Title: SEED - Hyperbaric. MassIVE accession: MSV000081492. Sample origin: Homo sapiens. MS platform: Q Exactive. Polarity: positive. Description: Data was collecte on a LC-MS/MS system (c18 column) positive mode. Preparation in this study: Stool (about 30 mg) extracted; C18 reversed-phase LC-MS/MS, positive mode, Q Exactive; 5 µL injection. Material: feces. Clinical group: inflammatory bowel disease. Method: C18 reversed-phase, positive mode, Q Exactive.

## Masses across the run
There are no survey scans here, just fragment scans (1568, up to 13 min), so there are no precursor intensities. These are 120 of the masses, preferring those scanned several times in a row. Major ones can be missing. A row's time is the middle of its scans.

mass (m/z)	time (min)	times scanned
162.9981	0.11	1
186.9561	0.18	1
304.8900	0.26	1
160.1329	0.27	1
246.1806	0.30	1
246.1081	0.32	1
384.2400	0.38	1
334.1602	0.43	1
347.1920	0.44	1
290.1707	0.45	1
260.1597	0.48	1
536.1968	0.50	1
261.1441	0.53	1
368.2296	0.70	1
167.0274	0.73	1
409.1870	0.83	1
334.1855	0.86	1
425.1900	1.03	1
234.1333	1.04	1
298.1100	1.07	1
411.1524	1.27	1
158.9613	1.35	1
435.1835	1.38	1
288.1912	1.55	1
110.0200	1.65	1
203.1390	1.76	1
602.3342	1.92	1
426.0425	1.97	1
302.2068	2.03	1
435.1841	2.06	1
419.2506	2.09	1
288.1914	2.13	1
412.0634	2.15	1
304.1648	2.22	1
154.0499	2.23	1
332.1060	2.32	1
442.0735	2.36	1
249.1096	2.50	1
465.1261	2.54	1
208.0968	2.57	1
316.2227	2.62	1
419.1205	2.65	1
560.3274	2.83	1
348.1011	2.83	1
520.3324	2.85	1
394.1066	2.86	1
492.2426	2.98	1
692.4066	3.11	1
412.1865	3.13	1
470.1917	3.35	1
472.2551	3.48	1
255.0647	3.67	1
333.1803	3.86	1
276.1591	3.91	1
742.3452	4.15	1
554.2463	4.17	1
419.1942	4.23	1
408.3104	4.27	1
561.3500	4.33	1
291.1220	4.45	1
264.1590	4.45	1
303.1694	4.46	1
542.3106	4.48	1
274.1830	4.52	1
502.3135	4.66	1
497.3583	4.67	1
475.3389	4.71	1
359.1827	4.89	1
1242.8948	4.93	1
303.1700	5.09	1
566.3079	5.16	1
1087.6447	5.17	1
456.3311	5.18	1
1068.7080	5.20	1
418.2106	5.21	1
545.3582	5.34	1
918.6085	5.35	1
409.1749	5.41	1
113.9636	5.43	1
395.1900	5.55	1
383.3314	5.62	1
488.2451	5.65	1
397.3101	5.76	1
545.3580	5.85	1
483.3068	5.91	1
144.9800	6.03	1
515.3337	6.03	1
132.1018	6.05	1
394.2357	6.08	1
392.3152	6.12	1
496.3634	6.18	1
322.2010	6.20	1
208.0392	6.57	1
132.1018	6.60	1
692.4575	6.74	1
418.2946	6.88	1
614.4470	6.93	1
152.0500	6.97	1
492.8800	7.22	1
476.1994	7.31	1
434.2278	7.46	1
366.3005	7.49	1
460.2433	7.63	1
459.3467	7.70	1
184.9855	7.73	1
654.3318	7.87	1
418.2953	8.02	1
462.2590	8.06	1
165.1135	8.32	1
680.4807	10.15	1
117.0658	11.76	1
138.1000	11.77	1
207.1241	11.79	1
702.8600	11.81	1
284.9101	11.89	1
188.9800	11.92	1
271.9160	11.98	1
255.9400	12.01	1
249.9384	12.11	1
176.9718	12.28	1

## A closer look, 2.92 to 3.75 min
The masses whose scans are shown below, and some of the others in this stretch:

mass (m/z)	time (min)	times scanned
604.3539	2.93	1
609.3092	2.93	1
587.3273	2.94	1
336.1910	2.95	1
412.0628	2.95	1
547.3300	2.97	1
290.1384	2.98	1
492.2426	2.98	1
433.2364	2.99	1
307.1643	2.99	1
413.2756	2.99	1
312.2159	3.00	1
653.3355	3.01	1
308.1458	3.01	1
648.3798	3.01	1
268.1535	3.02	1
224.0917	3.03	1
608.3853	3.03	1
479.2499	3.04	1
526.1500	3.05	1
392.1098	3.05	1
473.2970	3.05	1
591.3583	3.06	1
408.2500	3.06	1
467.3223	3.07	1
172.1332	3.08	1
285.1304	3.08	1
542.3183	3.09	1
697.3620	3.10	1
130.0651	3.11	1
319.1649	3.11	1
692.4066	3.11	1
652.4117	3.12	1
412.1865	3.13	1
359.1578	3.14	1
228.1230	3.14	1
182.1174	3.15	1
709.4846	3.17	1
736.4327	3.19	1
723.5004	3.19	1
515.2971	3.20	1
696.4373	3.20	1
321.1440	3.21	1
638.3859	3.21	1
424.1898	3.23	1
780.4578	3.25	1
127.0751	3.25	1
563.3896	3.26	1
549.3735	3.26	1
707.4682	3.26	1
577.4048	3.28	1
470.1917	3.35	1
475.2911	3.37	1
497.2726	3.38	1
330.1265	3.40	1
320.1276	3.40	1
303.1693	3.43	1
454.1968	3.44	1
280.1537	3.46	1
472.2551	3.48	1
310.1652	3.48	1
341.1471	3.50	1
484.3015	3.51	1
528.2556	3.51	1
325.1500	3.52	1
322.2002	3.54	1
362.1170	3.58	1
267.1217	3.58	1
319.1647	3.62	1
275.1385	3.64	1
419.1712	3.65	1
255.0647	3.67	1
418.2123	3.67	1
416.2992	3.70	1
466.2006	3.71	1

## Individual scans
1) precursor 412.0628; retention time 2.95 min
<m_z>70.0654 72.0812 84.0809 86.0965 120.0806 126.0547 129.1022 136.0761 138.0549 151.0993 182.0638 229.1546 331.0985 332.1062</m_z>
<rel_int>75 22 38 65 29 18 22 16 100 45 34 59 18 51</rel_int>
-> Mass differences fit SO3 to 332.1062. Tentative formulas, best first: C16H18N3O6S2+, score 0.84. If right, neutral C16H17N3O6S2, [M+H]+. Under C16H18N3O6S2+: fragments: 332.1062 C16H18N3O3S+, 182.0638 C9H12NOS+, 138.0549 C7H8NO2+, 136.0761 C8H10NO+, 129.1022 C6H13N2O+, 126.0547 C6H8NO2+, 120.0806 C8H10N+, 86.0965 C5H12N+, 84.0809 C5H10N+, 72.0812 C4H10N+, 70.0654 C4H8N+. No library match.

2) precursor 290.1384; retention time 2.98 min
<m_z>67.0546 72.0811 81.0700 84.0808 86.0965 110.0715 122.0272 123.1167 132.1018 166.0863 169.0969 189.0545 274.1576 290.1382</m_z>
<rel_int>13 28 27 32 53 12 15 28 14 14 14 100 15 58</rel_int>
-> Tentatively O=C(C=CC=Cc1ccc(O)c(O)c1)N1CCC(O)CC1 (C16H19NO4, [M+H]+). Confidence 0.57.
Structure candidates for C16H19NO4 [M+H]+, most likely first: 0.57 O=C(C=CC=Cc1ccc(O)c(O)c1)N1CCC(O)CC1; 0.03 O=C(C=CC=Cc1ccc(O)c(O)c1)N1CCCC(O)C1 (in silico); 0.40 none of these
Assigned peaks: 290.1382 C16H20NO4+ (precursor); 189.0545 C11H9O3+; 166.0863 C9H12NO2+; 132.1018 C6H14NO2+; 123.1167 C9H15+; 86.0965 C5H12N+; 84.0808 C5H10N+; 81.0700 C6H9+; 72.0811 C4H10N+; 67.0546 C5H7+

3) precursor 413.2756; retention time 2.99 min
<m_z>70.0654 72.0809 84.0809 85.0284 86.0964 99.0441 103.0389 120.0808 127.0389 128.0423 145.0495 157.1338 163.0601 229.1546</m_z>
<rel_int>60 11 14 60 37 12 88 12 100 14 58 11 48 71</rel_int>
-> C20H37N4O5+; most likely C20H36N4O5 as [M+H]+. No structure assigned. This scan alone may not settle the call. Confidence 0.90.
Assigned peaks: 229.1546 C11H21N2O3+; 163.0601 C6H11O5+; 157.1338 C8H17N2O+; 145.0495 C6H9O4+; 127.0389 C6H7O3+; 120.0808 C8H10N+; 103.0389 C4H7O3+; 99.0441 C5H7O2+; 86.0964 C5H12N+; 85.0284 C4H5O2+; 84.0809 C5H10N+; 72.0809 C4H10N+; 70.0654 C4H8N+

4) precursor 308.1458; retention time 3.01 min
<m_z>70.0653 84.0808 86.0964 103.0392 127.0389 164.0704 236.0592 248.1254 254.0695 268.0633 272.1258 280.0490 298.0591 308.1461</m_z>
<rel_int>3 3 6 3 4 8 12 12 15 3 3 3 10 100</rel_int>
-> Mass differences fit 2 H2O to 272.1258, C2H4O2 to 248.1254. Fragments with one fitting formula: 127.0389 C6H7O3+, 103.0392 C4H7O3+, 86.0964 C5H12N+, 84.0808 C5H10N+, 70.0653 C4H8N+. Commonly read as 86.0964 (leucine or isoleucine immonium), 84.0808 (lysine or pipecolate immonium), 70.0653 (proline immonium), though other structures fit. No formula scored well. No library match.

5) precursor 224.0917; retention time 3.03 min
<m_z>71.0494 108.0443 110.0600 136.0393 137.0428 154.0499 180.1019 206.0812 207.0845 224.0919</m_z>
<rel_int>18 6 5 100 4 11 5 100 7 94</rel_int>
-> Level 3: related to the [M+H]+ ion of N-Acetyl Mesalazine, CC(=O)Nc1ccc(O)c(C(=O)O)c1, with +C2H4 (+28.0313 Da). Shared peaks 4, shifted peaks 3. So [M+H]+ of C11H13NO4.
Assigned peaks: 224.0919 C11H14NO4+ (precursor); 206.0812 C11H12NO3+; 180.1019 C10H14NO2+; 154.0499 C7H8NO3+; 136.0393 C7H6NO2+; 108.0443 C6H6NO+

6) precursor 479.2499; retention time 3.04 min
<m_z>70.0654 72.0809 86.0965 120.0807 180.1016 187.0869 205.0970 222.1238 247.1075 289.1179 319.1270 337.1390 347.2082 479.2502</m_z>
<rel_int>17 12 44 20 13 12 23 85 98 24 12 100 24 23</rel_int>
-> Ion formula probably C23H35N4O7+. Confidence 0.53.
Assigned peaks: 479.2502 C23H35N4O7+ (precursor); 347.2082 C18H27N4O3+; 337.1390 C16H21N2O6+; 289.1179 C15H17N2O4+; 247.1075 C13H15N2O3+; 222.1238 C11H16N3O2+; 205.0970 C11H13N2O2+; 187.0869 C11H11N2O+; 180.1016 C10H14NO2+; 120.0807 C8H10N+; 86.0965 C5H12N+; 72.0809 C4H10N+; 70.0654 C4H8N+

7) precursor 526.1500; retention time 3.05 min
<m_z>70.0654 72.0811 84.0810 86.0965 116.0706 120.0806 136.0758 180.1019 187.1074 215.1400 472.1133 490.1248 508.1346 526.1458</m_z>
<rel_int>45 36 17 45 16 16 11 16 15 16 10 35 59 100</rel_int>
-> Fragments with one fitting formula: 136.0758 C8H10NO+, 120.0806 C8H10N+, 116.0706 C5H10NO2+, 86.0965 C5H12N+, 84.0810 C5H10N+, 72.0811 C4H10N+, 70.0654 C4H8N+. Commonly read as 136.0758 (tyrosine immonium), 120.0806 (phenylalanine immonium), 86.0965 (leucine or isoleucine immonium), though other structures fit. No formula scored well. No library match.

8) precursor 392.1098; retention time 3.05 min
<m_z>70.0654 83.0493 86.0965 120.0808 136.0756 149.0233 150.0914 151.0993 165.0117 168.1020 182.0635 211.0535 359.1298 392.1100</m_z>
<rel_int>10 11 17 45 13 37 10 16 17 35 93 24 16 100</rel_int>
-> Tentative formulas, best first: C18H22N3O3S2+, score 0.83. If right, neutral C18H21N3O3S2, [M+H]+. Under C18H22N3O3S2+: assigned product ions: 182.0635 C9H12NOS+, 168.1020 C9H14NO2+, 165.0117 C7H5N2OS+, 150.0914 C9H12NO+, 149.0233 C8H5O3+, 136.0756 C8H10NO+, 120.0808 C8H10N+, 86.0965 C5H12N+, 83.0493 C5H7O+, 70.0654 C4H8N+. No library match.

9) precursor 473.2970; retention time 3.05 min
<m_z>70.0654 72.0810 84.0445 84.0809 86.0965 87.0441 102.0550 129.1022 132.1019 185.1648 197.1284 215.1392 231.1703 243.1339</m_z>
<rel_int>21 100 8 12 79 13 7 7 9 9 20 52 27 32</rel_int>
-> C22H41N4O7+; most likely C22H40N4O7 as [M+H]+. No structure assigned. Confidence 0.96.
Assigned peaks: 243.1339 C11H19N2O4+; 231.1703 C11H23N2O3+; 215.1392 C10H19N2O3+; 197.1284 C10H17N2O2+; 185.1648 C10H21N2O+; 132.1019 C6H14NO2+; 129.1022 C6H13N2O+; 102.0550 C4H8NO2+; 87.0441 C4H7O2+; 86.0965 C5H12N+; 84.0809 C5H10N+; 84.0445 C4H6NO+; 72.0810 C4H10N+; 70.0654 C4H8N+

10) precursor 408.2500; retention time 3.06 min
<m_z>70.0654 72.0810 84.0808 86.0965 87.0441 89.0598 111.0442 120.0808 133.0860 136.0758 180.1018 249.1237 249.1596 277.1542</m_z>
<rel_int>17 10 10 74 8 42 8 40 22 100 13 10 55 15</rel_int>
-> [M+H]+ of C21H33N3O5; a weak lead is Tyr-Leu-Ile, CCC(C)C(NC(=O)C(CC(C)C)NC(=O)C(N)Cc1ccc(O)cc1)C(=O)O or something close to it. Confidence 0.52.
Assigned peaks: 277.1542 C15H21N2O3+; 249.1596 C14H21N2O2+; 249.1237 C13H17N2O3+; 180.1018 C10H14NO2+; 136.0758 C8H10NO+; 120.0808 C8H10N+; 111.0442 C6H7O2+; 87.0441 C4H7O2+; 86.0965 C5H12N+; 84.0808 C5H10N+; 72.0810 C4H10N+; 70.0654 C4H8N+

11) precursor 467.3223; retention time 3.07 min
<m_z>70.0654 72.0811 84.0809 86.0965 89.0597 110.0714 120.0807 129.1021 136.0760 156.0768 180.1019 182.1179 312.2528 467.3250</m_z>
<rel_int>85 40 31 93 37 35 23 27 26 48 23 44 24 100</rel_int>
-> Tentative formulas, best first: C24H43N4O5+, score 0.64. If right, neutral C24H42N4O5, [M+H]+. Under C24H43N4O5+: fragments: 312.2528 C18H34NO3+, 182.1179 C10H16NO2+, 180.1019 C10H14NO2+, 156.0768 C6H10N3O2+, 136.0760 C8H10NO+, 129.1021 C6H13N2O+, 120.0807 C8H10N+, 110.0714 C5H8N3+, 86.0965 C5H12N+, 84.0809 C5H10N+, 72.0811 C4H10N+, 70.0654 C4H8N+. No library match.

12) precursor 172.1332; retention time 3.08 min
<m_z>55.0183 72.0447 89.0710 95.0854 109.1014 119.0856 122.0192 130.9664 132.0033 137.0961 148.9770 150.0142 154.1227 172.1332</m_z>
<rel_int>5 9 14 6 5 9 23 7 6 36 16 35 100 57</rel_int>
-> [M+H]+ of C9H17NO2; probably gabapentin, NCC1(CC(=O)O)CCCCC1 or a near isomer. Confidence 0.85.
Structure candidates for C9H17NO2 [M+H]+, most likely first: 0.47 gabapentin, NCC1(CC(=O)O)CCCCC1; 0.53 none of these
Assigned peaks: 172.1332 C9H18NO2+ (precursor); 154.1227 C9H16NO+; 137.0961 C9H13O+; 119.0856 C9H11+; 109.1014 C8H13+; 95.0854 C7H11+; 72.0447 C3H6NO+; 55.0183 C3H3O+

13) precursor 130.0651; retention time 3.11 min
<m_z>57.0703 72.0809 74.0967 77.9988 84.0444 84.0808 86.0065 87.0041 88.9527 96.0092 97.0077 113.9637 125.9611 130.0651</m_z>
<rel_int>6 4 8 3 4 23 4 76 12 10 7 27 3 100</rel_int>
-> Ion formula probably C9H8N+. Possibly formed in the source. Much of the strong signal is not assigned to this ion.

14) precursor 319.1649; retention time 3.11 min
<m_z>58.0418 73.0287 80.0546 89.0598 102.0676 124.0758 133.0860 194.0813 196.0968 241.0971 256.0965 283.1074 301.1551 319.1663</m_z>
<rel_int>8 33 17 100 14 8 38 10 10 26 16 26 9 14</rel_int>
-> C17H23N2O4+; most likely C17H22N2O4 as [M+H]+. No structure assigned. Confidence 0.72.
Assigned peaks: 319.1663 C17H23N2O4+ (precursor); 301.1551 C17H21N2O3+; 256.0965 C15H14NO3+; 241.0971 C14H13N2O2+; 196.0968 C10H14NO3+; 194.0813 C10H12NO3+; 124.0758 C7H10NO+; 73.0287 C3H5O2+

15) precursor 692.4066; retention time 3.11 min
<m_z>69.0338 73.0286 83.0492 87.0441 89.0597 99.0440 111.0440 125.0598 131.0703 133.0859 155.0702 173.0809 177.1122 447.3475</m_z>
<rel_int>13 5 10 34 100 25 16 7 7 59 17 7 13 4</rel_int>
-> C30H62NO16+; most likely C30H58O16 as [M+NH4]+. No structure assigned. Confidence 0.97.
Assigned peaks: 447.3475 C28H47O4+; 177.1122 C8H17O4+; 173.0809 C8H13O4+; 155.0702 C8H11O3+; 133.0859 C6H13O3+; 131.0703 C6H11O3+; 125.0598 C7H9O2+; 111.0440 C6H7O2+; 99.0440 C5H7O2+; 89.0597 C4H9O2+; 87.0441 C4H7O2+; 83.0492 C5H7O+; 73.0286 C3H5O2+; 69.0338 C4H5O+

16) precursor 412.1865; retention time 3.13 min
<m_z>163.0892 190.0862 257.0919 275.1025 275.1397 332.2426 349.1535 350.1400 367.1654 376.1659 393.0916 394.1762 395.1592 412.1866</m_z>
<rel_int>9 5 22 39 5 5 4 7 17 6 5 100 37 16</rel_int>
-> C22H26N3O5+; most likely C22H25N3O5 as [M+H]+. No structure assigned. Confidence 0.92.
Assigned peaks: 412.1866 C22H26N3O5+ (precursor); 395.1592 C22H23N2O5+; 394.1762 C22H24N3O4+; 376.1659 C22H22N3O3+; 367.1654 C21H23N2O4+; 350.1400 C21H20NO4+; 349.1535 C21H21N2O3+; 275.1397 C15H19N2O3+; 275.1025 C14H15N2O4+; 257.0919 C14H13N2O3+; 190.0862 C11H12NO2+

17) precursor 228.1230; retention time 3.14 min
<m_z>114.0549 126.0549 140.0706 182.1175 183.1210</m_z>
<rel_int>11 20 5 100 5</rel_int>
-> C11H18NO4+; most likely C11H17NO4 as [M+H]+. No structure assigned. Confidence 0.99.
Structure candidates for C11H17NO4 [M+H]+, most likely first: 0.15 2-(2,6-dioxopiperidin-1-yl)-4-methylpentanoic acid, CC(C)CC(C(=O)O)N1C(=O)CCCC1=O; 0.14 2-(2,6-dioxopiperidin-1-yl)-3-methylpentanoic acid, CCC(C)C(C(=O)O)N1C(=O)CCCC1=O; 0.08 2-(2,6-dioxopiperidin-1-yl)hexanoic acid, CCCCC(C(=O)O)N1C(=O)CCCC1=O; 0.63 none of these
Assigned peaks: 182.1175 C10H16NO2+; 140.0706 C7H10NO2+; 126.0549 C6H8NO2+; 114.0549 C5H8NO2+

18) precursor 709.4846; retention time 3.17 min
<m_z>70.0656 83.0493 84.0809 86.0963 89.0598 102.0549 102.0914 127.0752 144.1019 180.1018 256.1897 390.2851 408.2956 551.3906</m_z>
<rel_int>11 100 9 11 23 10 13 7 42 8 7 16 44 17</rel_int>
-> Fragments with one fitting formula: 144.1019 C7H14NO2+, 127.0752 C7H11O2+, 102.0914 C5H12NO+, 102.0549 C4H8NO2+, 89.0598 C4H9O2+, 86.0963 C5H12N+, 84.0809 C5H10N+, 83.0493 C5H7O+, 70.0656 C4H8N+. Commonly read as 89.0598 (polyethylene glycol unit), though other structures fit. Tentative formulas, best first: C35H69N2O12+, score 0.21. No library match.

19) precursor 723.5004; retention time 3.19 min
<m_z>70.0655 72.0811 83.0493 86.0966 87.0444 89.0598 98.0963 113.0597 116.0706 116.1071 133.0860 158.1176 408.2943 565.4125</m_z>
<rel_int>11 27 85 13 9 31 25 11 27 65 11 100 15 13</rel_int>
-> Fragments with one fitting formula: 158.1176 C8H16NO2+, 133.0860 C6H13O3+, 116.1071 C6H14NO+, 116.0706 C5H10NO2+, 113.0597 C6H9O2+, 98.0963 C6H12N+, 89.0598 C4H9O2+, 87.0444 C4H7O2+, 86.0966 C5H12N+, 83.0493 C5H7O+, 72.0811 C4H10N+, 70.0655 C4H8N+. Commonly read as 89.0598 (polyethylene glycol unit), though other structures fit. No formula scored well. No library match.

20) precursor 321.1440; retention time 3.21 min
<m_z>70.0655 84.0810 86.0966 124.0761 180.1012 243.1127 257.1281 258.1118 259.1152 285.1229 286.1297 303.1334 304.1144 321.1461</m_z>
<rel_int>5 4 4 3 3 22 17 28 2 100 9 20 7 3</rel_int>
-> C16H21N2O5+; most likely C16H20N2O5 as [M+H]+. No structure assigned. Confidence 0.90.
Assigned peaks: 321.1461 C16H21N2O5+ (precursor); 303.1334 C16H19N2O4+; 285.1229 C16H17N2O3+; 258.1118 C15H16NO3+; 257.1281 C15H17N2O2+; 243.1127 C14H15N2O2+; 70.0655 C4H8N+

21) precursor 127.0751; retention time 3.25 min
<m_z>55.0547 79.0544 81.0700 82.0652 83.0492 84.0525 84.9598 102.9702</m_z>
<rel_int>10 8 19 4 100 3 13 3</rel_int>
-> The ion is C7H11O2+. Confidence 1.00.
Structure candidates for C7H10O2 [M+H]+, most likely first: 0.16 5-methyl-3-oxohex-4-enal, CC(C)=CC(=O)CC=O; 0.08 ethenyl 3-methylbut-2-enoate, C=COC(=O)C=C(C)C; 0.76 none of these
Assigned peaks: 83.0492 C5H7O+; 81.0700 C6H9+; 79.0544 C6H7+; 55.0547 C4H7+

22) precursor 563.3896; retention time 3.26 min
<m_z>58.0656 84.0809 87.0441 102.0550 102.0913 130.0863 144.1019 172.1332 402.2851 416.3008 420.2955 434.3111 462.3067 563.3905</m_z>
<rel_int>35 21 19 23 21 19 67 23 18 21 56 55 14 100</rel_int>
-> C28H55N2O9+; most likely C28H54N2O9 as [M+H]+. No structure assigned. Confidence 0.71.
Assigned peaks: 563.3905 C28H55N2O9+ (precursor); 462.3067 C23H44NO8+; 434.3111 C22H44NO7+; 420.2955 C21H42NO7+; 416.3008 C22H42NO6+; 402.2851 C21H40NO6+; 172.1332 C9H18NO2+; 144.1019 C7H14NO2+; 130.0863 C6H12NO2+; 102.0913 C5H12NO+; 102.0550 C4H8NO2+; 87.0441 C4H7O2+; 84.0809 C5H10N+; 58.0656 C3H8N+

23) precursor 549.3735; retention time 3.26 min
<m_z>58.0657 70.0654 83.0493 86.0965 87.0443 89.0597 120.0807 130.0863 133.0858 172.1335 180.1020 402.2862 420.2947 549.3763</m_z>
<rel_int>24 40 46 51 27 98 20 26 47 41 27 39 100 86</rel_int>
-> Fragments with one fitting formula: 172.1335 C9H18NO2+, 133.0858 C6H13O3+, 130.0863 C6H12NO2+, 120.0807 C8H10N+, 89.0597 C4H9O2+, 87.0443 C4H7O2+, 86.0965 C5H12N+, 83.0493 C5H7O+, 70.0654 C4H8N+, 58.0657 C3H8N+. Commonly read as 133.0858 (polyethylene glycol unit), 120.0807 (phenylalanine immonium), 89.0597 (polyethylene glycol unit), though other structures fit. Tentative formulas, best first: C27H53N2O9+, score 0.49. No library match.

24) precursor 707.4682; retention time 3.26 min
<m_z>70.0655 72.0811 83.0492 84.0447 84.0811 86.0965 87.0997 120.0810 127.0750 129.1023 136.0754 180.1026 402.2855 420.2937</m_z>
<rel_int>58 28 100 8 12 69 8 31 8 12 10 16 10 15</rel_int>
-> Fragments with one fitting formula: 136.0754 C8H10NO+, 129.1023 C6H13N2O+, 127.0750 C7H11O2+, 120.0810 C8H10N+, 86.0965 C5H12N+, 84.0811 C5H10N+, 84.0447 C4H6NO+, 83.0492 C5H7O+, 72.0811 C4H10N+, 70.0655 C4H8N+. Commonly read as 120.0810 (phenylalanine immonium), 86.0965 (leucine or isoleucine immonium), 70.0655 (proline immonium), though other structures fit. No formula scored well. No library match.

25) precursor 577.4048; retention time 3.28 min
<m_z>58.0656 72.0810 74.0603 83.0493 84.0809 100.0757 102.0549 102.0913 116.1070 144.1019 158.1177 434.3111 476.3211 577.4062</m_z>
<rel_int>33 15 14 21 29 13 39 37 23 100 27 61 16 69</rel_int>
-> C29H57N2O9+; most likely C29H56N2O9 as [M+H]+. No structure assigned. Confidence 0.97.
Structure candidates for C29H56N2O9 [M+H]+, most likely first: 0.08 CCC1OC(=O)C(C)C(O)C(C)C(OC2OC(C)CC(NC)C2O)C(C)(O)CC(C)CN(C)C(C)C(O)C1(C)O; 0.05 CCC1OC(=O)C(C)C(OC2CC(NC)C(O)C(C)O2)C(C)C(O)C(C)(O)CC(C)CN(C)C(C)C(O)C1(C)O; 0.87 none of these
Assigned peaks: 577.4062 C29H57N2O9+ (precursor); 476.3211 C24H46NO8+; 434.3111 C22H44NO7+; 158.1177 C8H16NO2+; 144.1019 C7H14NO2+; 116.1070 C6H14NO+; 102.0913 C5H12NO+; 102.0549 C4H8NO2+; 100.0757 C5H10NO+; 84.0809 C5H10N+; 83.0493 C5H7O+; 74.0603 C3H8NO+; 72.0810 C4H10N+; 58.0656 C3H8N+

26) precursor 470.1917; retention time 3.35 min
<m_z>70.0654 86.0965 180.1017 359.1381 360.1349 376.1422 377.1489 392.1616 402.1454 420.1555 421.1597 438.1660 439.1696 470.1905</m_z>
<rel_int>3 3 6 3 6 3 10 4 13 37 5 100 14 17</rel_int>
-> C24H28N3O7+; most likely C24H27N3O7 as [M+H]+. No structure assigned. Confidence 0.97.
Assigned peaks: 470.1905 C24H28N3O7+ (precursor); 438.1660 C23H24N3O6+; 420.1555 C23H22N3O5+; 402.1454 C23H20N3O4+; 377.1489 C22H21N2O4+; 360.1349 C21H18N3O3+; 180.1017 C10H14NO2+

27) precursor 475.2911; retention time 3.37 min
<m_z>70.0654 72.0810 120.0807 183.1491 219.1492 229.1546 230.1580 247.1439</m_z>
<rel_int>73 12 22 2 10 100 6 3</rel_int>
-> The ion is C25H39N4O5+. Confidence 1.00. Likely class: Polypeptides.
Assigned peaks: 229.1546 C11H21N2O3+; 219.1492 C13H19N2O+; 120.0807 C8H10N+; 72.0810 C4H10N+; 70.0654 C4H8N+

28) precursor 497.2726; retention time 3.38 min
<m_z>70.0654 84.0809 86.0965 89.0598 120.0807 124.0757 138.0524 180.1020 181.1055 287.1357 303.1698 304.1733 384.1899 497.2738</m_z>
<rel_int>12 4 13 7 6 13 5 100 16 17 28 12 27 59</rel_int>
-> C25H38N4NaO5+; most likely C25H38N4O5 as [M+Na]+. No structure assigned. Another ion of the same compound would help confirm this. Confidence 0.83.
Assigned peaks: 497.2738 C25H38N4NaO5+ (precursor); 384.1899 C19H27N3NaO4+; 303.1698 C17H23N2O3+; 180.1020 C10H14NO2+; 138.0524 C5H9NNaO2+; 124.0757 C7H10NO+; 120.0807 C8H10N+; 86.0965 C5H12N+; 84.0809 C5H10N+; 70.0654 C4H8N+

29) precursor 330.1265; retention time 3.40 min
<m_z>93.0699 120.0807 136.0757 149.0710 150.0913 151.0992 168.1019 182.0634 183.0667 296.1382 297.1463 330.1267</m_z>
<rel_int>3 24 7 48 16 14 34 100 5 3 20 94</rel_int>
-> Ufiprazole, C17H19N3O2S, [M+H]+, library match (level 2). SMILES COc1ccc2nc(SCc3ncc(C)c(OC)c3C)[nH]c2c1.
Assigned peaks: 330.1267 C17H20N3O2S+ (precursor); 297.1463 C17H19N3O2+•; 182.0634 C9H12NOS+; 168.1019 C9H14NO2+; 151.0992 C9H13NO+•; 150.0913 C9H12NO+; 149.0710 C8H9N2O+; 136.0757 C8H10NO+; 120.0807 C8H10N+

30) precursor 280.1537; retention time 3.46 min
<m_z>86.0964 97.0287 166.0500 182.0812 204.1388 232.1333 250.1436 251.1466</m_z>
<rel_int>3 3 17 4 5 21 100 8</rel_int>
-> The ion is C15H22NO4+. Confidence 0.96.
Assigned peaks: 250.1436 C14H20NO3+; 232.1333 C14H18NO2+; 204.1388 C13H18NO+; 182.0812 C9H12NO3+; 166.0500 C8H8NO3+

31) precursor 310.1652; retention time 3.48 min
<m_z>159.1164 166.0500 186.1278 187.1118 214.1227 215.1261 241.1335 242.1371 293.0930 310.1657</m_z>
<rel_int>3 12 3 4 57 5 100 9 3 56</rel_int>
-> Ion formula probably C17H20N5O+. Confidence 0.66.
Structure candidates for C17H19N5O [M+H]+, most likely first: 0.13 CC(C)(C#N)c1cc(Cn2cncn2)cc(C(C)(C#N)CO)c1; 0.04 CC(C)(C#N)c1cc(Cn2cnnc2)cc(C(C)(C)C#N)c1O (in silico); 0.83 none of these
Assigned peaks: 310.1657 C17H20N5O+ (precursor); 241.1335 C15H17N2O+; 214.1227 C14H16NO+; 187.1118 C13H15O+

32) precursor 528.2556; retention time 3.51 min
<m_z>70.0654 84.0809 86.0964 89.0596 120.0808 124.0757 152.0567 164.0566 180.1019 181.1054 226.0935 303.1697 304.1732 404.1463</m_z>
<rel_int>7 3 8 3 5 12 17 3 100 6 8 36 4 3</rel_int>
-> Fragments with one fitting formula: 124.0757 C7H10NO+, 86.0964 C5H12N+, 70.0654 C4H8N+. No formula scored well. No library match.

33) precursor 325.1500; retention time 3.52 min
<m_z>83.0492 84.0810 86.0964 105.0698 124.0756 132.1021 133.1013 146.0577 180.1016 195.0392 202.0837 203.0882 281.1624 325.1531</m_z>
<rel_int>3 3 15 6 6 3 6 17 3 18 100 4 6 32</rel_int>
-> Fragments with one fitting formula: 124.0756 C7H10NO+, 105.0698 C8H9+, 86.0964 C5H12N+. No formula scored well. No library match.

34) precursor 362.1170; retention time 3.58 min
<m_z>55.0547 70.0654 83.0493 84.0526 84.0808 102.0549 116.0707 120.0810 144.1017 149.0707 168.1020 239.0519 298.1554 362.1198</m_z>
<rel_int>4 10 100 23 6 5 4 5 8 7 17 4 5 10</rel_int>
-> Likely Omeprazole sulfone, COc1ccc2nc(S(=O)(=O)Cc3ncc(C)c(OC)c3C)[nH]c2c1 (C17H19N3O4S, [M+H]+). This scan alone may not settle the call. Confidence 0.78.
Structure candidates for C17H19N3O4S [M+H]+, most likely first: 0.78 Omeprazole sulfone, COc1ccc2nc(S(=O)(=O)Cc3ncc(C)c(OC)c3C)[nH]c2c1; 0.22 none of these
Assigned peaks: 362.1198 C17H20N3O4S+ (precursor); 298.1554 C17H20N3O2+; 239.0519 C15H11OS+; 168.1020 C9H14NO2+; 149.0707 C8H9N2O+; 144.1017 C7H14NO2+; 120.0810 C8H10N+; 116.0707 C5H10NO2+; 102.0549 C4H8NO2+; 84.0808 C5H10N+; 83.0493 C5H7O+; 70.0654 C4H8N+; 55.0547 C4H7+

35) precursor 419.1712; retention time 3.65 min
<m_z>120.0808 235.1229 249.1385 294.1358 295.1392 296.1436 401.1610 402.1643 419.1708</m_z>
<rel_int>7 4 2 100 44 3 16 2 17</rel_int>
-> Ion formula probably C23H23N4O4+. Confidence 0.72.
Structure candidates for C23H22N4O4 [M+H]+, most likely first: 0.12 O=C(Nc1ccc(C2OCC(=O)N(Cc3ccccc3)C2CO)cc1)c1cnccn1; 0.88 none of these
Assigned peaks: 419.1708 C23H23N4O4+ (precursor); 401.1610 C23H21N4O3+; 294.1358 C18H18N2O2+•; 120.0808 C8H10N+

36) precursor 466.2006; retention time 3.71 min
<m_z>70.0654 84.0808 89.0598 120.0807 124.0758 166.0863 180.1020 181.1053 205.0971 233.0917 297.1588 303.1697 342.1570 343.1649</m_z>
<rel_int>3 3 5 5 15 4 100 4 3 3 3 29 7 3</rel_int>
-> Tentative formulas, best first: C22H32N3O6S+, score 0.59. If right, neutral C22H31N3O6S, [M+H]+. Under C22H32N3O6S+: assigned ions: 303.1697 C17H23N2O3+, 180.1020 C10H14NO2+, 166.0863 C9H12NO2+, 124.0758 C7H10NO+, 120.0807 C8H10N+. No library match.

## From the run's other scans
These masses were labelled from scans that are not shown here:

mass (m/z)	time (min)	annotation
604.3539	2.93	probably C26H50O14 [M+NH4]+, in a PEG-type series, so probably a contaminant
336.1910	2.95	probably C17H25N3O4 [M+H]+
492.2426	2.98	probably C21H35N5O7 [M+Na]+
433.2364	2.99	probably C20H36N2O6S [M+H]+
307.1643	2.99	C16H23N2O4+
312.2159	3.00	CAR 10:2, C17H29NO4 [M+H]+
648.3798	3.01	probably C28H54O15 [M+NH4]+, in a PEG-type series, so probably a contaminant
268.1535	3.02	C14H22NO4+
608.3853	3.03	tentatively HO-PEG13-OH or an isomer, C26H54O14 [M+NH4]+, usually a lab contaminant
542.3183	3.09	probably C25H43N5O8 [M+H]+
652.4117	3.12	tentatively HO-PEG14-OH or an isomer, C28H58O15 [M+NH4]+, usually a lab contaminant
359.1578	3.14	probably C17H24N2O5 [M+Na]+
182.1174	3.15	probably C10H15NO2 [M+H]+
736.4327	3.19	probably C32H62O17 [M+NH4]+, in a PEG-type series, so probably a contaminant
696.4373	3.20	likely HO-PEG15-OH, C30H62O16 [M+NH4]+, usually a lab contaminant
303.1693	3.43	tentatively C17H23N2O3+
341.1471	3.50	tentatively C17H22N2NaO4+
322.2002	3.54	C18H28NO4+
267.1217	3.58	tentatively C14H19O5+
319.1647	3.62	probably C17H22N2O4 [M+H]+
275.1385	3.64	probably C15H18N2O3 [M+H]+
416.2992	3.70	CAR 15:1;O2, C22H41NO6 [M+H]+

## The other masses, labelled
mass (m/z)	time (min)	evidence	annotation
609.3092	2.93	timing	probably [M+Na]+ of the molecule that gives 604.3539 (C26H50O14), in a PEG-type series, so probably a contaminant
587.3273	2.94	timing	probably [M+H]+ of the molecule that gives 604.3539 (C26H50O14), in a PEG-type series, so probably a contaminant
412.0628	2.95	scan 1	not assigned
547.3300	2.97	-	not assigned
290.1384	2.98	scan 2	tentatively O=C(C=CC=Cc1ccc(O)c(O)c1)N1CCC(O)CC1, C16H19NO4 [M+H]+
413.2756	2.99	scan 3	probably C20H36N4O5 [M+H]+
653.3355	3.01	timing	probably [M+Na]+ of the molecule that gives 648.3798 (C28H54O15), in a PEG-type series, so probably a contaminant
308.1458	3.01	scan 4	not assigned
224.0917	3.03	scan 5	probably C11H13NO4 [M+H]+
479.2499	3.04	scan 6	tentatively C23H35N4O7+
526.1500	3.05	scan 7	not assigned
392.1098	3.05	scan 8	not assigned
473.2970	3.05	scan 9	probably C22H40N4O7 [M+H]+
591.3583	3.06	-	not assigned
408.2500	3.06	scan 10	tentatively Tyr-Leu-Ile or an isomer, C21H33N3O5 [M+H]+
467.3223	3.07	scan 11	not assigned
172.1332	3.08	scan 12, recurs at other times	likely gabapentin or an isomer, C9H17NO2 [M+H]+ (perhaps background, or a peak's tail)
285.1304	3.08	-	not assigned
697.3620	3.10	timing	probably [M+Na]+ of the molecule that gives 692.4066 (C30H58O16), in a PEG-type series, so probably a contaminant
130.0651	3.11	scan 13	tentatively C9H8N+ (the spectrum may be mixed)
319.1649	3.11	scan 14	probably C17H22N2O4 [M+H]+
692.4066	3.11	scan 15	probably C30H58O16 [M+NH4]+, in a PEG-type series, so probably a contaminant
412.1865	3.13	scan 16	probably C22H25N3O5 [M+H]+
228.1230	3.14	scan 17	probably C11H17NO4 [M+H]+
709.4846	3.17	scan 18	not assigned
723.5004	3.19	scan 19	not assigned
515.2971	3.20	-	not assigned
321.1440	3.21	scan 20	probably C16H20N2O5 [M+H]+
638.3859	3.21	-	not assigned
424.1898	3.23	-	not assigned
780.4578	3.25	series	likely an ethoxylated polymer, in a series with steps of C2H4O
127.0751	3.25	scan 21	C7H11O2+
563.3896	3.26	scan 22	probably C28H54N2O9 [M+H]+
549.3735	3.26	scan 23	not assigned
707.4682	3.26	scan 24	not assigned
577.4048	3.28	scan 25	probably C29H56N2O9 [M+H]+
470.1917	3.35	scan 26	probably C24H27N3O7 [M+H]+
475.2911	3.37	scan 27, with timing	probably [M+H]+ of the molecule that gives 497.2726 (C25H38N4O5)
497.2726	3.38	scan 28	probably C25H38N4O5 [M+Na]+
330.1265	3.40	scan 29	putatively Ufiprazole, C17H19N3O2S [M+H]+
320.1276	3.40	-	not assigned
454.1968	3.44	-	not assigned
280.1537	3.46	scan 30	C15H22NO4+
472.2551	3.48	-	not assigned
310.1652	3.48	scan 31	tentatively C17H20N5O+
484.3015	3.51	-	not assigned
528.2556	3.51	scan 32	not assigned
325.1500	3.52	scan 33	not assigned
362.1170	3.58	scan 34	likely Omeprazole sulfone, C17H19N3O4S [M+H]+
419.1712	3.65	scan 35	tentatively C23H23N4O4+
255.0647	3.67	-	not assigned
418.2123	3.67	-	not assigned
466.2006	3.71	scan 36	not assigned

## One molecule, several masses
- At 2.93 min, 3 masses probably come from one molecule, C26H50O14, in a PEG-type series, so probably a contaminant: 604.3539 [M+NH4]+, 587.3273 [M+H]+ and 609.3092 [M+Na]+.
- At 3.01 min, 2 masses probably come from one molecule, C28H54O15, in a PEG-type series, so probably a contaminant: 648.3798 [M+NH4]+ and 653.3355 [M+Na]+.
- At 3.11 min, 2 masses probably come from one molecule, C30H58O16, in a PEG-type series, so probably a contaminant: 692.4066 [M+NH4]+ and 697.3620 [M+Na]+.
- At 3.38 min, 2 masses probably come from one molecule, C25H38N4O5: 497.2726 [M+Na]+ and 475.2911 [M+H]+.